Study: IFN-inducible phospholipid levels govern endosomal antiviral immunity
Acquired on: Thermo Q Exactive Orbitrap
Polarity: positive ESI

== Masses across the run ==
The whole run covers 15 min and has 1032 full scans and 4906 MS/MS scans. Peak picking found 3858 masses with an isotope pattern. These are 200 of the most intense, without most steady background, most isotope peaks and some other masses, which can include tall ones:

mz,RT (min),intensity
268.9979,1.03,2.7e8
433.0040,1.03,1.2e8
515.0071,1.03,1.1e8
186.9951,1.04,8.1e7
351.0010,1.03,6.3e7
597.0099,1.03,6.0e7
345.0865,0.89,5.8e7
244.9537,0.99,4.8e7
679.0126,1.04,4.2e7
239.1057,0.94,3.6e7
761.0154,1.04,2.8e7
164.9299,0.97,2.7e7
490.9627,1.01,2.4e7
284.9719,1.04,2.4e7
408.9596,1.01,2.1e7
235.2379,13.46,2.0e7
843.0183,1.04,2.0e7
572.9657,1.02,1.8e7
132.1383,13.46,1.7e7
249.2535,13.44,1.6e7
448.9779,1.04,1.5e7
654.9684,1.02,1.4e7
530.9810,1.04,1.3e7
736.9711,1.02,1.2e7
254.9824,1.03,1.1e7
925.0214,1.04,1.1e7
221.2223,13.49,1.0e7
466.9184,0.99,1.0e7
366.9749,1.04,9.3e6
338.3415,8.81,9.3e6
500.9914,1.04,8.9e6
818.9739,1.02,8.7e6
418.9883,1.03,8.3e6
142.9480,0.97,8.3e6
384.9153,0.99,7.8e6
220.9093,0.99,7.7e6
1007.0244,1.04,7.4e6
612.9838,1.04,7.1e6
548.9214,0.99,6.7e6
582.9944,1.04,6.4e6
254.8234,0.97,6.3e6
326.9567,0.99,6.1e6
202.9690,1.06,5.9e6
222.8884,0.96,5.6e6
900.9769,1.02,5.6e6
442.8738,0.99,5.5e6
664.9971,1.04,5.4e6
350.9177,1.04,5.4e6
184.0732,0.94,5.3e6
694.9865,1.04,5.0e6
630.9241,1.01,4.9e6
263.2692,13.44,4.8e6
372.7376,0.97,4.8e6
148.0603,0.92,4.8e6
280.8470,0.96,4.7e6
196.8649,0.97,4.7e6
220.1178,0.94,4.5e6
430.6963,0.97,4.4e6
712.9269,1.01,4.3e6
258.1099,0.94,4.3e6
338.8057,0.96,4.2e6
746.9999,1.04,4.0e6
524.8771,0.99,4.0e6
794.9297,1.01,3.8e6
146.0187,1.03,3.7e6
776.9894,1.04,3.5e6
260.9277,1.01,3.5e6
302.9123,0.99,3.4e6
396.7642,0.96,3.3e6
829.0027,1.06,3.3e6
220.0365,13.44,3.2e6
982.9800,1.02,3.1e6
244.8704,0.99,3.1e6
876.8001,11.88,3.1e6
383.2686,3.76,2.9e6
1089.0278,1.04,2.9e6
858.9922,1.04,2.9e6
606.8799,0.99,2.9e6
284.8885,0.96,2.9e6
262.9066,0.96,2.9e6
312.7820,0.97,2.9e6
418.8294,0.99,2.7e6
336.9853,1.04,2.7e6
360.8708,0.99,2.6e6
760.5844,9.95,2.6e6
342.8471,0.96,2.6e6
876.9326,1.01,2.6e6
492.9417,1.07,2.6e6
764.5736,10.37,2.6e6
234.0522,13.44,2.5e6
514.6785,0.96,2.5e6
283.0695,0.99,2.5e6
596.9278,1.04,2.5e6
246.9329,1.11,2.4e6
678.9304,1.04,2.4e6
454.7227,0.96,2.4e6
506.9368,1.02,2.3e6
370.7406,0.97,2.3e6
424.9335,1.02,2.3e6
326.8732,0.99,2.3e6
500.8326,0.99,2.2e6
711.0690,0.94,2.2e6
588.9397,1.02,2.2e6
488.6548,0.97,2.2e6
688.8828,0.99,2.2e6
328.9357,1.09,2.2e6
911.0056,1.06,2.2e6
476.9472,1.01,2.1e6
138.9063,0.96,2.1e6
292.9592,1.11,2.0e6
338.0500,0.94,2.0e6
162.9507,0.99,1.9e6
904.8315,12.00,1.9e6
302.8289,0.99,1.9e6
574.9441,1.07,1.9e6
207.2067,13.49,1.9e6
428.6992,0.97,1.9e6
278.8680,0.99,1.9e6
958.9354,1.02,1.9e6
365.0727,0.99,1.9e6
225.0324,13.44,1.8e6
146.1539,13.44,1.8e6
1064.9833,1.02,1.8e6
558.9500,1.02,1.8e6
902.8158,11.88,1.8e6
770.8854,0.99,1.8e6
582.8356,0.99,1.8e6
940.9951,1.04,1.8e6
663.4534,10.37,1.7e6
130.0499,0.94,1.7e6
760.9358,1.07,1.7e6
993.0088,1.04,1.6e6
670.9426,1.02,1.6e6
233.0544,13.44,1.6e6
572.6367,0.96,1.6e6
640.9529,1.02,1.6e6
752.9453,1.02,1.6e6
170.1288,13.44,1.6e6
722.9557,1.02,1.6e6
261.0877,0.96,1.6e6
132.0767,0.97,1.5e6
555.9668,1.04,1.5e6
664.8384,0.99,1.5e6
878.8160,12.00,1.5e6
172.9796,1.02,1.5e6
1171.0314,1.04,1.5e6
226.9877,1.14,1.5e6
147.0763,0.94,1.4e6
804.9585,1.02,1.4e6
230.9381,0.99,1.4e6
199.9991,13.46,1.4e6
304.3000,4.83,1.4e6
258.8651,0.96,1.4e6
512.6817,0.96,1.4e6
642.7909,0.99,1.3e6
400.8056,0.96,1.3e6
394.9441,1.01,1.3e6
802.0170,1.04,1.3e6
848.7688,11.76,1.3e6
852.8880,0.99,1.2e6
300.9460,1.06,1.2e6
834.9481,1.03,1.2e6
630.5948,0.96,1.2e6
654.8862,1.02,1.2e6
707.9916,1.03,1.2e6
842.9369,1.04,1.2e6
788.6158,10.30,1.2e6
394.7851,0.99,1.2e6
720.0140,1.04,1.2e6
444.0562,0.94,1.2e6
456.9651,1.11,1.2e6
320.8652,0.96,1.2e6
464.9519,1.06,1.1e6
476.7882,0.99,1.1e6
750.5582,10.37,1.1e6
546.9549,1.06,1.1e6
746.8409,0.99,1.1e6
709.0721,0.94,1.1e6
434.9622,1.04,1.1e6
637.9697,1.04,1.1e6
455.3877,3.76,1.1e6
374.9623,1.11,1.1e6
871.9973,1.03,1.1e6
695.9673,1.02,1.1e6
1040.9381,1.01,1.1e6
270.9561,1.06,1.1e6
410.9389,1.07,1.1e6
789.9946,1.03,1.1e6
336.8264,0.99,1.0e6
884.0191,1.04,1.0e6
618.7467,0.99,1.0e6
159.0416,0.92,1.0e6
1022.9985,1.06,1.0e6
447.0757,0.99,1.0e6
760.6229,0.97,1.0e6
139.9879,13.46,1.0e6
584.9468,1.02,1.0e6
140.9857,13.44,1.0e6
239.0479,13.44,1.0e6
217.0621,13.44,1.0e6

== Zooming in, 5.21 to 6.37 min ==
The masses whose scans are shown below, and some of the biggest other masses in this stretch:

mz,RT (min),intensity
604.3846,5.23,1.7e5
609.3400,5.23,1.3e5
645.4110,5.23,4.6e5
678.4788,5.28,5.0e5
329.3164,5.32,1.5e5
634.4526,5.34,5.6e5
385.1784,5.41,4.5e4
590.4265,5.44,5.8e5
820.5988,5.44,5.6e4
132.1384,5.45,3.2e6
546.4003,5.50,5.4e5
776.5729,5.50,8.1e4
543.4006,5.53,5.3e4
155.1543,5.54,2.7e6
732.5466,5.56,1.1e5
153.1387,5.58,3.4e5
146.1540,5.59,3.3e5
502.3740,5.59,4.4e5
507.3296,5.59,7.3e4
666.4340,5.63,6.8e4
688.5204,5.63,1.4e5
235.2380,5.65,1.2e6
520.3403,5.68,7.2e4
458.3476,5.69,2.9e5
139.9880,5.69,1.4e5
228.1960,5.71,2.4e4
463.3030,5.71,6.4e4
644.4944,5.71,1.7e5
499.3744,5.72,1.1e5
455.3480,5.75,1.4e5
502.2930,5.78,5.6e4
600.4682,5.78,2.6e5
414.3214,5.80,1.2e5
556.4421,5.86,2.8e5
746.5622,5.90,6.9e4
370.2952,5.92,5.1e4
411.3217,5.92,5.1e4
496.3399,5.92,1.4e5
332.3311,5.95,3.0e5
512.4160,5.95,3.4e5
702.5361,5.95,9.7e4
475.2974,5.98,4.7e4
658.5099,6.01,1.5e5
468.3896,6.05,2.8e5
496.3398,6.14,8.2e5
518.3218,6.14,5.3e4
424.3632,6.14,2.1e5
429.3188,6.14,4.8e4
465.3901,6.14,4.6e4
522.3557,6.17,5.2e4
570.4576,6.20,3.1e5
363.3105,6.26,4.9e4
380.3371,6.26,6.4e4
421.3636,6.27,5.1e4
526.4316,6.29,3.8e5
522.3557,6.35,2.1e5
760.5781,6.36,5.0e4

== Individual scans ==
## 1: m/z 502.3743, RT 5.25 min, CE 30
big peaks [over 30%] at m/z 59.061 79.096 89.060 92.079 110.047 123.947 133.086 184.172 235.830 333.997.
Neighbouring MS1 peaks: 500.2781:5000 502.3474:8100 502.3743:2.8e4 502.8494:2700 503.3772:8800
Ion formula C27H52NO7+; adduct and structure open. This scan alone may not settle the call. Some main peaks are unassigned, so the spectrum may be mixed.

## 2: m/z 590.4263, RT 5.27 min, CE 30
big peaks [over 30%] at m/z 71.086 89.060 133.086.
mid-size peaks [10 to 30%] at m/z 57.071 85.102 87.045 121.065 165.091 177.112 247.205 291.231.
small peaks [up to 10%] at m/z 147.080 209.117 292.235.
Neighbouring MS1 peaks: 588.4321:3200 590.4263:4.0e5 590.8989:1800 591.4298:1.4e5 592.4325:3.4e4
Tentatively CCCCCCCCCc1ccc(OCCOCCOCCOCCOCCOCCOCCOCCO)cc1 or a related isomer (C31H56O9, [M+NH4]+).
Peak formulas, by exact mass:
- 57.071 C4H9+
- 71.086 C5H11+
- 85.102 C6H13+
- 87.045 C4H7O2+
- 121.065 C8H9O+
- 147.080 C10H11O+
- 165.091 C10H13O2+
- 209.117 C12H17O3+
Candidates for C31H56O9 [M+NH4]+, with the chance of each:
- CCCCCCCCCc1ccc(OCCOCCOCCOCCOCCOCCOCCOCCO)cc1 (0.42)
- CCCCCCC(C)(C)c1ccc(OCCOCCOCCOCCOCCOCCOCCOCCO)cc1 (0.07)
- CCC(C)CCC(CC)c1ccc(OCCOCCOCCOCCOCCOCCOCCOCCO)cc1 (0.03)
- other (0.48)

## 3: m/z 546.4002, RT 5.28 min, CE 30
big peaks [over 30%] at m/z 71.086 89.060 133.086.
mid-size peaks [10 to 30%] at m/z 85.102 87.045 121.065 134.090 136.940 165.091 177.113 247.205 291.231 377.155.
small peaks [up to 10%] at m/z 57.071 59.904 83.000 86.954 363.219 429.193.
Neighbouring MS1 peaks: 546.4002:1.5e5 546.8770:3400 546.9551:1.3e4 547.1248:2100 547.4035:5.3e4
Likely formula C29H52O8 ([M+NH4]+, ion C29H56NO8+). Likely class: Phenol ethers.
Peak formulas, by exact mass:
- 57.071 C4H9+
- 71.086 C5H11+
- 85.102 C6H13+
- 87.045 C4H7O2+
- 121.065 C8H9O+
- 165.091 C10H13O2+
Candidates for C29H52O8 [M+NH4]+, with the chance of each:
- CCCCCCCCCc1ccc(OCCOCCOCCOCCOCCOCCOCCO)cc1 (0.49)
- CCCCCCC(C)(C)c1ccc(OCCOCCOCCOCCOCCOCCOCCO)cc1 (0.06)
- CCC(C)CCC(CC)c1ccc(OCCOCCOCCOCCOCCOCCOCCO)cc1 (0.05)
- CC(C)CCCCCCc1ccc(OCCOCCOCCOCCOCCOCCOCCO)cc1 (0.03)
- other (0.37)

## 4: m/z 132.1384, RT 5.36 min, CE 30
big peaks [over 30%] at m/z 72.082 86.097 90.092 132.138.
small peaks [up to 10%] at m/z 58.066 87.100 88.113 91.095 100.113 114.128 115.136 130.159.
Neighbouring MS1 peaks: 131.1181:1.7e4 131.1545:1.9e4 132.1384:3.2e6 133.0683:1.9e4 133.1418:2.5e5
Likely formula C7H17NO ([M+H]+, ion C7H18NO+).
Peak formulas, by exact mass:
- 58.066 C3H8N+ loss of C4H10O
- 72.082 C4H10N+ loss of C3H8O
- 86.097 C5H12N+ loss of C2H6O
- 88.113 C5H14N+ loss of C2H4O
- 90.092 C4H12NO+ loss of C3H6
- 100.113 C6H14N+ loss of CH4O
- 114.128 C7H16N+ loss of H2O
- 132.138 precursor
Candidates for C7H17NO [M+H]+, with the chance of each:
- N-methyl-N-propylpropan-1-amine oxide, CCC[N+](C)([O-])CCC (in silico) (0.13)
- other (0.87)

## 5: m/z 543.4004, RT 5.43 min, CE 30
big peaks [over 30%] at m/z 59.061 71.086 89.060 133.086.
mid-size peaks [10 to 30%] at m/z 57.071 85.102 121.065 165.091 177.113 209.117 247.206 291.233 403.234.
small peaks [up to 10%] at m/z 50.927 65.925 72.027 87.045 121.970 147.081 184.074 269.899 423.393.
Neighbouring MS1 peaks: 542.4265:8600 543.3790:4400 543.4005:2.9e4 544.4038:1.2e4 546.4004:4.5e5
Ion formula probably C29H55N2O7+. This ion alone may not settle the call.
Peak formulas, by exact mass:
- 57.071 C4H9+
- 59.061 C2H7N2+
- 71.086 C5H11+
- 85.102 C6H13+
- 87.045 C4H7O2+
- 121.065 C8H9O+
- 147.081 C10H11O+
- 165.091 C10H13O2+
- 209.117 C12H17O3+
- 247.206 C17H27O+
- 291.233 C19H31O2+

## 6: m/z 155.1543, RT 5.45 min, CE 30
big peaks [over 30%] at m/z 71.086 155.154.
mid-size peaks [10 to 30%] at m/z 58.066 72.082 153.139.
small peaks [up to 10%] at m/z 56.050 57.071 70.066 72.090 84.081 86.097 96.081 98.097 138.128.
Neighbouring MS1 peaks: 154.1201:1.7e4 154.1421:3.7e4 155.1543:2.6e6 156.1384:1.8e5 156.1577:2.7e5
Ion formula C9H19N2+; adduct and structure open.
Peak formulas, by exact mass:
- 56.050 C3H6N+ loss of C6H13N
- 57.071 C4H9+ loss of C5H10N2
- 58.066 C3H8N+ loss of C6H11N
- 70.066 C4H8N+ loss of C5H11N
- 71.086 C5H11+ loss of C4H8N2
- 72.082 C4H10N+ loss of C5H9N
- 84.081 C5H10N+ loss of C4H9N
- 86.097 C5H12N+ loss of C4H7N
- 96.081 C6H10N+ loss of C3H9N
- 98.097 C6H12N+ loss of C3H7N
- 138.128 C9H16N+ loss of NH3
- 155.154 precursor

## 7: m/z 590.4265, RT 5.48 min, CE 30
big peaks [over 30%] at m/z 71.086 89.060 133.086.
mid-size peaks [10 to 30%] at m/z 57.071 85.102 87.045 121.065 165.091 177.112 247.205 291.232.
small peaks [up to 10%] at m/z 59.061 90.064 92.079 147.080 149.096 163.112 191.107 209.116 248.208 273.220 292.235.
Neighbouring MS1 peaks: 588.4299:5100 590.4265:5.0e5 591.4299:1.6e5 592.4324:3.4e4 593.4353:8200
Tentatively CCCCCCCCCc1ccc(OCCOCCOCCOCCOCCOCCOCCOCCO)cc1 or a related isomer (C31H56O9, [M+NH4]+).
Peak formulas, by exact mass:
- 57.071 C4H9+
- 71.086 C5H11+
- 85.102 C6H13+
- 87.045 C4H7O2+
- 121.065 C8H9O+
- 147.080 C10H11O+
- 149.096 C10H13O+
- 163.112 C11H15O+
- 165.091 C10H13O2+
- 191.107 C12H15O2+
Candidates for C31H56O9 [M+NH4]+, with the chance of each:
- CCCCCCCCCc1ccc(OCCOCCOCCOCCOCCOCCOCCOCCO)cc1 (0.42)
- CCCCCCC(C)(C)c1ccc(OCCOCCOCCOCCOCCOCCOCCOCCO)cc1 (0.07)
- CCC(C)CCC(CC)c1ccc(OCCOCCOCCOCCOCCOCCOCCOCCO)cc1 (0.03)
- other (0.48)

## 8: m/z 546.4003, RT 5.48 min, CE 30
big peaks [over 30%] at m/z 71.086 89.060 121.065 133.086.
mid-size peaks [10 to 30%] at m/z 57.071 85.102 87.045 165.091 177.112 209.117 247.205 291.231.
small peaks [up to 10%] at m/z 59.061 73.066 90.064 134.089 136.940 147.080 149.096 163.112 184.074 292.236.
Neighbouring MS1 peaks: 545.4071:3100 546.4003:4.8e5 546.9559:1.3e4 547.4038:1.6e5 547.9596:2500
Likely formula C29H52O8 ([M+NH4]+, ion C29H56NO8+). Likely class: Phenol ethers.
Peak formulas, by exact mass:
- 57.071 C4H9+
- 71.086 C5H11+
- 73.066 C4H9O+
- 85.102 C6H13+
- 87.045 C4H7O2+
- 121.065 C8H9O+
- 149.096 C10H13O+
- 163.112 C11H15O+
- 165.091 C10H13O2+
Candidates for C29H52O8 [M+NH4]+, with the chance of each:
- CCCCCCCCCc1ccc(OCCOCCOCCOCCOCCOCCOCCO)cc1 (0.49)
- CCCCCCC(C)(C)c1ccc(OCCOCCOCCOCCOCCOCCOCCO)cc1 (0.06)
- CCC(C)CCC(CC)c1ccc(OCCOCCOCCOCCOCCOCCOCCO)cc1 (0.05)
- CC(C)CCCCCCc1ccc(OCCOCCOCCOCCOCCOCCOCCO)cc1 (0.03)
- other (0.37)

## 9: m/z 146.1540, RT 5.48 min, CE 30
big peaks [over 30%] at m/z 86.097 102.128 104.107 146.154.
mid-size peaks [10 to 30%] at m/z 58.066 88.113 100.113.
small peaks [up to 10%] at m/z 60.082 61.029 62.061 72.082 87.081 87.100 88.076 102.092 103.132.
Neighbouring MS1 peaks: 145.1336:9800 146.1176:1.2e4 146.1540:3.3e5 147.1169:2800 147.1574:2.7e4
Ion formula C8H20NO+; adduct and structure open. Likely class: Organonitrogen compounds.
Peak formulas, by exact mass:
- 58.066 C3H8N+ loss of C5H12O
- 60.082 C3H10N+ loss of C5H10O
- 62.061 C2H8NO+ loss of C6H12
- 72.082 C4H10N+ loss of C4H10O
- 86.097 C5H12N+ loss of C3H8O
- 87.081 C5H11O+ loss of C3H9N
- 88.076 C4H10NO+ loss of C4H10
- 88.113 C5H14N+ loss of C3H6O
- 100.113 C6H14N+ loss of C2H6O
- 102.092 C5H12NO+ loss of C3H8
- 102.128 C6H16N+ loss of C2H4O
- 104.107 C5H14NO+ loss of C3H6
- 146.154 precursor

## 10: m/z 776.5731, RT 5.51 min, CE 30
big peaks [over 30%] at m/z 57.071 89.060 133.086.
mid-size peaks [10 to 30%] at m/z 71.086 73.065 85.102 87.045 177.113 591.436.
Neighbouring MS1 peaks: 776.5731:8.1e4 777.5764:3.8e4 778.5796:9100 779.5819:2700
Likely formula C38H78O14 ([M+NH4]+, ion C38H82NO14+). Likely class: Organooxygen compounds.
Peak formulas, by exact mass:
- 57.071 C4H9+
- 71.086 C5H11+
- 73.065 C4H9O+
- 85.102 C6H13+
- 87.045 C4H7O2+
- 89.060 C4H9O2+
- 133.086 C6H13O3+
- 177.113 C8H17O4+
Candidates for C38H78O14 [M+NH4]+, with the chance of each:
- CCCCCCCCCCCCOCCOCCOCCOCCOCCOCCOCCOCCOCCOCCOCCOCCOCCO (0.47)
- other (0.53)

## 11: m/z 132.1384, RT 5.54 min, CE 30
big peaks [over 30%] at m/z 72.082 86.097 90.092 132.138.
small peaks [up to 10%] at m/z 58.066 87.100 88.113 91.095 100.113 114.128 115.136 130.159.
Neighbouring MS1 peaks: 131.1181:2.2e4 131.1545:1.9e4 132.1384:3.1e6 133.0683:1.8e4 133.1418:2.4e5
Ion formula C7H18NO+; adduct and structure open. Likely class: Organonitrogen compounds.
Peak formulas, by exact mass:
- 58.066 C3H8N+ loss of C4H10O
- 72.082 C4H10N+ loss of C3H8O
- 86.097 C5H12N+ loss of C2H6O
- 88.113 C5H14N+ loss of C2H4O
- 90.092 C4H12NO+ loss of C3H6
- 100.113 C6H14N+ loss of CH4O
- 114.128 C7H16N+ loss of H2O
- 132.138 precursor

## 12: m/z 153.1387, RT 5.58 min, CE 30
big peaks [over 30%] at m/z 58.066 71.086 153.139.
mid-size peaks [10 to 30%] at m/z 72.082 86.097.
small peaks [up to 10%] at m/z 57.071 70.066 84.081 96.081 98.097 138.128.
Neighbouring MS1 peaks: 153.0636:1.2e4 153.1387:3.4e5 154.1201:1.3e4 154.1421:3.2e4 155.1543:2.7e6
Ion formula C9H17N2+; adduct and structure open.
Peak formulas, by exact mass:
- 57.071 C4H9+ loss of C5H8N2
- 58.066 C3H8N+ loss of C6H9N
- 70.066 C4H8N+ loss of C5H9N
- 71.086 C5H11+ loss of C4H6N2
- 72.082 C4H10N+ loss of C5H7N
- 84.081 C5H10N+ loss of C4H7N
- 86.097 C5H12N+ loss of C4H5N
- 96.081 C6H10N+ loss of C3H7N
- 98.097 C6H12N+ loss of C3H5N
- 153.139 precursor

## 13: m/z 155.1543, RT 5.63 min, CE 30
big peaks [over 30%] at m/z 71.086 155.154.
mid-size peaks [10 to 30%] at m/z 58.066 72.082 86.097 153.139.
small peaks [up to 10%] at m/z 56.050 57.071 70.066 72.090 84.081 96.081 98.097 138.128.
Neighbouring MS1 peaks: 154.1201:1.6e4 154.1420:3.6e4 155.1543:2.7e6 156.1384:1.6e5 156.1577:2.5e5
Ion formula C9H19N2+; adduct and structure open.
Peak formulas, by exact mass:
- 56.050 C3H6N+ loss of C6H13N
- 57.071 C4H9+ loss of C5H10N2
- 58.066 C3H8N+ loss of C6H11N
- 70.066 C4H8N+ loss of C5H11N
- 71.086 C5H11+ loss of C4H8N2
- 72.082 C4H10N+ loss of C5H9N
- 84.081 C5H10N+ loss of C4H9N
- 86.097 C5H12N+ loss of C4H7N
- 96.081 C6H10N+ loss of C3H9N
- 98.097 C6H12N+ loss of C3H7N
- 138.128 C9H16N+ loss of NH3
- 155.154 precursor

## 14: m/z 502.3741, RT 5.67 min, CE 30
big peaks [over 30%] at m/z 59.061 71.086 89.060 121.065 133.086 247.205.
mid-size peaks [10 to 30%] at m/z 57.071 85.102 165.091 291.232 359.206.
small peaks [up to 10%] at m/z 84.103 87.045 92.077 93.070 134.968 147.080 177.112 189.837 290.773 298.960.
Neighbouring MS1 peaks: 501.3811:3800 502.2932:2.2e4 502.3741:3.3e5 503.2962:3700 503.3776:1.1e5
Likely formula C27H48O7 ([M+NH4]+, ion C27H52NO7+). Likely class: Phenol ethers.
Peak formulas, by exact mass:
- 57.071 C4H9+
- 71.086 C5H11+
- 85.102 C6H13+
- 87.045 C4H7O2+
- 93.070 C7H9+
- 121.065 C8H9O+
- 147.080 C10H11O+
- 165.091 C10H13O2+
Candidates for C27H48O7 [M+NH4]+, with the chance of each:
- CCCCCCCCCc1ccc(OCCOCCOCCOCCOCCOCCO)cc1 (0.50)
- CCCCCCC(C)(C)c1ccc(OCCOCCOCCOCCOCCOCCO)cc1 (0.07)
- other (0.43)

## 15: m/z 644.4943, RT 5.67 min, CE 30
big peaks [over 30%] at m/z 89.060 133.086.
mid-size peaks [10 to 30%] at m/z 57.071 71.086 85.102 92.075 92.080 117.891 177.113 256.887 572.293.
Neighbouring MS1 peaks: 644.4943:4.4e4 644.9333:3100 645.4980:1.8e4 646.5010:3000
Tentatively CCCCCCCCCCCCOCCOCCOCCOCCOCCOCCOCCOCCOCCOCCO or a related isomer (C32H66O11, [M+NH4]+).
Peak formulas, by exact mass:
- 57.071 C4H9+
- 71.086 C5H11+
- 85.102 C6H13+
- 89.060 C4H9O2+
- 133.086 C6H13O3+
- 177.113 C8H17O4+

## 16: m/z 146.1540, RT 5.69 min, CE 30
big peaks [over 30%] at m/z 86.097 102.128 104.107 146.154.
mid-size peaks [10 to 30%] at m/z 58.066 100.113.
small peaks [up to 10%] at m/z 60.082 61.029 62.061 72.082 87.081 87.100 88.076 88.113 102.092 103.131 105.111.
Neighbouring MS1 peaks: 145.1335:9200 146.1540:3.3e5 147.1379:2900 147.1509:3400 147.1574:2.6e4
Ion formula C8H20NO+; adduct and structure open. Likely class: Organonitrogen compounds.
Peak formulas, by exact mass:
- 58.066 C3H8N+ loss of C5H12O
- 60.082 C3H10N+ loss of C5H10O
- 62.061 C2H8NO+ loss of C6H12
- 72.082 C4H10N+ loss of C4H10O
- 86.097 C5H12N+ loss of C3H8O
- 87.081 C5H11O+ loss of C3H9N
- 88.076 C4H10NO+ loss of C4H10
- 88.113 C5H14N+ loss of C3H6O
- 100.113 C6H14N+ loss of C2H6O
- 102.092 C5H12NO+ loss of C3H8
- 102.128 C6H16N+ loss of C2H4O
- 104.107 C5H14NO+ loss of C3H6
- 146.154 precursor

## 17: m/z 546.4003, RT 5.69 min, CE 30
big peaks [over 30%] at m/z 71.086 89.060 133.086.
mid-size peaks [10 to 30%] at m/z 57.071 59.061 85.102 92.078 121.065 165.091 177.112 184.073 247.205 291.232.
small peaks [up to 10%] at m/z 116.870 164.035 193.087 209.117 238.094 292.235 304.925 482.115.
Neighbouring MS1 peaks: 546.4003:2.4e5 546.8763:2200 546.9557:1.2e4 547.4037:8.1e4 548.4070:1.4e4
Likely formula C29H52O8 ([M+NH4]+, ion C29H56NO8+). Likely class: Phenol ethers.
Peak formulas, by exact mass:
- 57.071 C4H9+
- 71.086 C5H11+
- 85.102 C6H13+
- 121.065 C8H9O+
- 164.035 C8H6NO3+
- 165.091 C10H13O2+
- 193.087 C11H13O3+
- 209.117 C12H17O3+
- 238.094 C8H16NO7+
Candidates for C29H52O8 [M+NH4]+, with the chance of each:
- CCCCCCCCCc1ccc(OCCOCCOCCOCCOCCOCCOCCO)cc1 (0.49)
- CCCCCCC(C)(C)c1ccc(OCCOCCOCCOCCOCCOCCOCCO)cc1 (0.06)
- CCC(C)CCC(CC)c1ccc(OCCOCCOCCOCCOCCOCCOCCO)cc1 (0.05)
- CC(C)CCCCCCc1ccc(OCCOCCOCCOCCOCCOCCOCCO)cc1 (0.03)
- other (0.37)

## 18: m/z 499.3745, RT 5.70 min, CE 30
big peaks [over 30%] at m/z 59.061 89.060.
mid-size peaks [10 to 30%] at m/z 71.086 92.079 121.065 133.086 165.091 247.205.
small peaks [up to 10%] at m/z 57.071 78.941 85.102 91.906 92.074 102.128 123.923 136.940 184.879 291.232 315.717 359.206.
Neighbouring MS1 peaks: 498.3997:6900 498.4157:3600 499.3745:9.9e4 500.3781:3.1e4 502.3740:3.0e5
Ion formula C27H51N2O6+; adduct and structure open. This ion alone may not settle the call.
Peak formulas, by exact mass:
- 57.071 C4H9+
- 59.061 C2H7N2+
- 71.086 C5H11+
- 85.102 C6H13+
- 102.128 C6H16N+
- 121.065 C8H9O+
- 165.091 C10H13O2+

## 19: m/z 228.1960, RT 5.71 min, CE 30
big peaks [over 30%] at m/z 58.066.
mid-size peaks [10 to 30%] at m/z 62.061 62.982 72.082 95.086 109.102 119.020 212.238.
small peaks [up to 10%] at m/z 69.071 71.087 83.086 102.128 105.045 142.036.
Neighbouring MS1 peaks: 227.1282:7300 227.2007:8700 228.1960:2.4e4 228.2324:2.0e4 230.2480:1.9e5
Ion formula C13H26NO2+; adduct and structure open.
Peak formulas, by exact mass:
- 58.066 C3H8N+
- 62.061 C2H8NO+
- 69.071 C5H9+
- 71.087 C5H11+
- 72.082 C4H10N+
- 83.086 C6H11+
- 95.086 C7H11+
- 102.128 C6H16N+
- 109.102 C8H13+

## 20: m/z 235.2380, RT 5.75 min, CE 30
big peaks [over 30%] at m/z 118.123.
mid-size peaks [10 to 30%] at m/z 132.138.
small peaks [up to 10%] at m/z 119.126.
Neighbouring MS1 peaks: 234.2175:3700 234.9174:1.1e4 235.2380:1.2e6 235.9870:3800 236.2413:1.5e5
Ion formula probably C12H31N2O2+. The call may need more than this one scan.
Peak formulas, by exact mass:
- 118.123 C6H16NO+
- 132.138 C7H18NO+

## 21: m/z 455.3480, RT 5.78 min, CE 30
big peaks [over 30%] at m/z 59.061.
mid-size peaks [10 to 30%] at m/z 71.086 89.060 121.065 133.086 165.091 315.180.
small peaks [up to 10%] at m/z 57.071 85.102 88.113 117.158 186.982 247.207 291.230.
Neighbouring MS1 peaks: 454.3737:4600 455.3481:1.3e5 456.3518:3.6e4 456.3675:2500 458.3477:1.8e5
Ion formula probably C25H47N2O5+. This ion alone may not settle the call.
Peak formulas, by exact mass:
- 57.071 C4H9+
- 59.061 C2H7N2+
- 71.086 C5H11+
- 85.102 C6H13+
- 88.113 C5H14N+
- 121.065 C8H9O+
- 247.207 C17H27O+

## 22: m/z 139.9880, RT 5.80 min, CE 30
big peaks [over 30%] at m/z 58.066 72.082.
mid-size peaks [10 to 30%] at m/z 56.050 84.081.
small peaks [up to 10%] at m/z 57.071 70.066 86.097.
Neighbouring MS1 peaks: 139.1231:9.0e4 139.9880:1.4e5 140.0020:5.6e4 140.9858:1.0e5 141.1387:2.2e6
Not annotated.

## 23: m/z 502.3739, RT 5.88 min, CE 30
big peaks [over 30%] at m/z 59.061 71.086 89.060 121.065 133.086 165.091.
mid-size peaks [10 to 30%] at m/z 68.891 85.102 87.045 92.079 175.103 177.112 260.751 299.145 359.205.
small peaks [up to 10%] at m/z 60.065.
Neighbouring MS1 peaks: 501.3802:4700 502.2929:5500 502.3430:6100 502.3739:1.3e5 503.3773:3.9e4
Likely formula C27H48O7 ([M+NH4]+, ion C27H52NO7+). Likely class: Phenol ethers.
Peak formulas, by exact mass:
- 71.086 C5H11+
- 85.102 C6H13+
- 87.045 C4H7O2+
- 121.065 C8H9O+
- 165.091 C10H13O2+
Candidates for C27H48O7 [M+NH4]+, with the chance of each:
- CCCCCCCCCc1ccc(OCCOCCOCCOCCOCCOCCO)cc1 (0.50)
- CCCCCCC(C)(C)c1ccc(OCCOCCOCCOCCOCCOCCO)cc1 (0.07)
- other (0.43)

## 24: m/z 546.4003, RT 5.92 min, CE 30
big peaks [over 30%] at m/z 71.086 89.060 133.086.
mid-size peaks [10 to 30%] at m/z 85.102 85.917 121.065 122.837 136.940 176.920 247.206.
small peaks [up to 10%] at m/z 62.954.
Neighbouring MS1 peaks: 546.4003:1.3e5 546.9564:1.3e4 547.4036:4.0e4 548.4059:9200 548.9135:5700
Likely formula C29H52O8 ([M+NH4]+, ion C29H56NO8+). Likely class: Phenol ethers.
Peak formulas, by exact mass:
- 71.086 C5H11+
- 85.102 C6H13+
- 121.065 C8H9O+
- 247.206 C17H27O+
Candidates for C29H52O8 [M+NH4]+, with the chance of each:
- CCCCCCCCCc1ccc(OCCOCCOCCOCCOCCOCCOCCO)cc1 (0.49)
- CCCCCCC(C)(C)c1ccc(OCCOCCOCCOCCOCCOCCOCCO)cc1 (0.06)
- CCC(C)CCC(CC)c1ccc(OCCOCCOCCOCCOCCOCCOCCO)cc1 (0.05)
- CC(C)CCCCCCc1ccc(OCCOCCOCCOCCOCCOCCOCCO)cc1 (0.03)
- other (0.37)

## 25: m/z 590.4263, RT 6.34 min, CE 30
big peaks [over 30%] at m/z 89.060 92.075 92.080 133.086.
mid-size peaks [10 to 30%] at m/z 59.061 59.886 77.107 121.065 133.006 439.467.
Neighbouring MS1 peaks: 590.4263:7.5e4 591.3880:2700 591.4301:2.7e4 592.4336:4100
Tentatively CCCCCCCCCc1ccc(OCCOCCOCCOCCOCCOCCOCCOCCO)cc1 or a related isomer (C31H56O9, [M+NH4]+).
Peak formulas, by exact mass:
- 121.065 C8H9O+
Candidates for C31H56O9 [M+NH4]+, with the chance of each:
- CCCCCCCCCc1ccc(OCCOCCOCCOCCOCCOCCOCCOCCO)cc1 (0.34)
- other (0.66)

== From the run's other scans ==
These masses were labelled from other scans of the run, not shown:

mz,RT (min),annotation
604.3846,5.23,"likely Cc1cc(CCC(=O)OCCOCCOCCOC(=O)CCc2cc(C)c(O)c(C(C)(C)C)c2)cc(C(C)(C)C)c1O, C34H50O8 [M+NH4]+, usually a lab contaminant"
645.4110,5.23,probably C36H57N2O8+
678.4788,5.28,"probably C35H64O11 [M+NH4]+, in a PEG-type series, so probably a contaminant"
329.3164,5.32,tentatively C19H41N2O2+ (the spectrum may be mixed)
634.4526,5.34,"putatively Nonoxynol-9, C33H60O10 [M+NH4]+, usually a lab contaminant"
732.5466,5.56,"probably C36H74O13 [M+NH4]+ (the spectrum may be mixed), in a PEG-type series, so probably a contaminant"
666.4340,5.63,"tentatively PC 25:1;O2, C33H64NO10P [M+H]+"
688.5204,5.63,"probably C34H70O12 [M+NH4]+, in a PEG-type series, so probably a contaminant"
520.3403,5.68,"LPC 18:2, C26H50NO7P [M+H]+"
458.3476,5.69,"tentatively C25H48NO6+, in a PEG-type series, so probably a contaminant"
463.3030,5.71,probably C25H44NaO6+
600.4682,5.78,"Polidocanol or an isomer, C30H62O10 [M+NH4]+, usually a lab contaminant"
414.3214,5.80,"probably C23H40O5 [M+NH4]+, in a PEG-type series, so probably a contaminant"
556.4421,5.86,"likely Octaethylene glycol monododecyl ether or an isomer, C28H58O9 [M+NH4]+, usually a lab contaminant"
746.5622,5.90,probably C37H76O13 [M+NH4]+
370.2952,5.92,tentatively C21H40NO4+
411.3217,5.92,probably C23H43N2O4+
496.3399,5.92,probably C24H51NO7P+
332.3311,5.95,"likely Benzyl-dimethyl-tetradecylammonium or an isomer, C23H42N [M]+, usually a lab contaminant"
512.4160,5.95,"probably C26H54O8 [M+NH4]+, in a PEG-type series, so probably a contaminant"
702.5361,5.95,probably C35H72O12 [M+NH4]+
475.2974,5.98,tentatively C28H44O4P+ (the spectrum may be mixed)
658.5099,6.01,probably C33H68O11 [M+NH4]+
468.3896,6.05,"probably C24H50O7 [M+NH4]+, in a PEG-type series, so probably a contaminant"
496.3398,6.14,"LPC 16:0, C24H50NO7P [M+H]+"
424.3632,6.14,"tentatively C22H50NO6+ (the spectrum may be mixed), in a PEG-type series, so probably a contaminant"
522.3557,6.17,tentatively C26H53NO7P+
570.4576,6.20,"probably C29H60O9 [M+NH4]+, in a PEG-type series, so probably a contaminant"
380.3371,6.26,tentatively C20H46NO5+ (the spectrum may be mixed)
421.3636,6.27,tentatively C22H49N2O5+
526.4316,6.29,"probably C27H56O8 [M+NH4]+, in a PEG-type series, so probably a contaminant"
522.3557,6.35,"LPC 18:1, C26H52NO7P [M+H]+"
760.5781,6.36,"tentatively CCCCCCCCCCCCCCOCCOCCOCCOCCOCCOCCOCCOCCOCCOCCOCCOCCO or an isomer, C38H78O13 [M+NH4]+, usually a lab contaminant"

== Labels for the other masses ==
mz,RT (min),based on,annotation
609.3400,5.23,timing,"probably [M+Na]+ of the molecule that gives 604.3846 (C34H50O8), usually a lab contaminant"
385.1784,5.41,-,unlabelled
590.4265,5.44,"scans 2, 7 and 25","tentatively CCCCCCCCCc1ccc(OCCOCCOCCOCCOCCOCCOCCOCCO)cc1 or an isomer, C31H56O9 [M+NH4]+, usually a lab contaminant"
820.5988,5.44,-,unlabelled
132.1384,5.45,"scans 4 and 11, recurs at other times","probably C7H17NO [M+H]+ (perhaps background, or a peak's tail)"
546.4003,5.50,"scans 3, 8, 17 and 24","probably C29H52O8 [M+NH4]+, in a PEG-type series, so probably a contaminant"
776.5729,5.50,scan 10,probably C38H78O14 [M+NH4]+
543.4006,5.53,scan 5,tentatively C29H55N2O7+
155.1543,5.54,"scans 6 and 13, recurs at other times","C9H19N2+ (perhaps background, or a peak's tail)"
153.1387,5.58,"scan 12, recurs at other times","C9H17N2+ (perhaps background, or a peak's tail)"
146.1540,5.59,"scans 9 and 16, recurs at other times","C8H20NO+ (perhaps background, or a peak's tail)"
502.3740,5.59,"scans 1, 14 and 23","probably C27H48O7 [M+NH4]+, in a PEG-type series, so probably a contaminant"
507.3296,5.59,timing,"probably [M+Na]+ of the molecule that gives 502.3740 (C27H48O7), in a PEG-type series, so probably a contaminant"
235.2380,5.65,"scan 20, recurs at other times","tentatively C12H31N2O2+ (perhaps background, or a peak's tail)"
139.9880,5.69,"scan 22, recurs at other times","unlabelled (perhaps background, or a peak's tail)"
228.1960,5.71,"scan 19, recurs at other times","C13H26NO2+ (perhaps background, or a peak's tail)"
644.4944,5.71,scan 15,"tentatively CCCCCCCCCCCCOCCOCCOCCOCCOCCOCCOCCOCCOCCOCCO or an isomer, C32H66O11 [M+NH4]+, usually a lab contaminant"
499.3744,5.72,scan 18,probably C27H51N2O6+
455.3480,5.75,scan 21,tentatively C25H47N2O5+
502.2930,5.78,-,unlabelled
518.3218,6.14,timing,probably [M+Na]+ of the molecule that gives 496.3398 (LPC 16:0)
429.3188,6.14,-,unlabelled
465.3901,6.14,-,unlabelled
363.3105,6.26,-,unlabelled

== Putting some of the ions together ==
- At 5.23 min, 2 masses probably come from one molecule, likely Cc1cc(CCC(=O)OCCOCCOCCOC(=O)CCc2cc(C)c(O)c(C(C)(C)C)c2)cc(C(C)(C)C)c1O (C34H50O8), usually a lab contaminant: 604.3846 [M+NH4]+ and 609.3400 [M+Na]+.
- At 5.59 min, 2 masses probably come from one molecule, C27H48O7, in a PEG-type series, so probably a contaminant: 502.3740 [M+NH4]+ and 507.3296 [M+Na]+.
- At 6.14 min, 2 masses probably come from one molecule, LPC 16:0 (C24H50NO7P): 496.3398 [M+H]+ and 518.3218 [M+Na]+.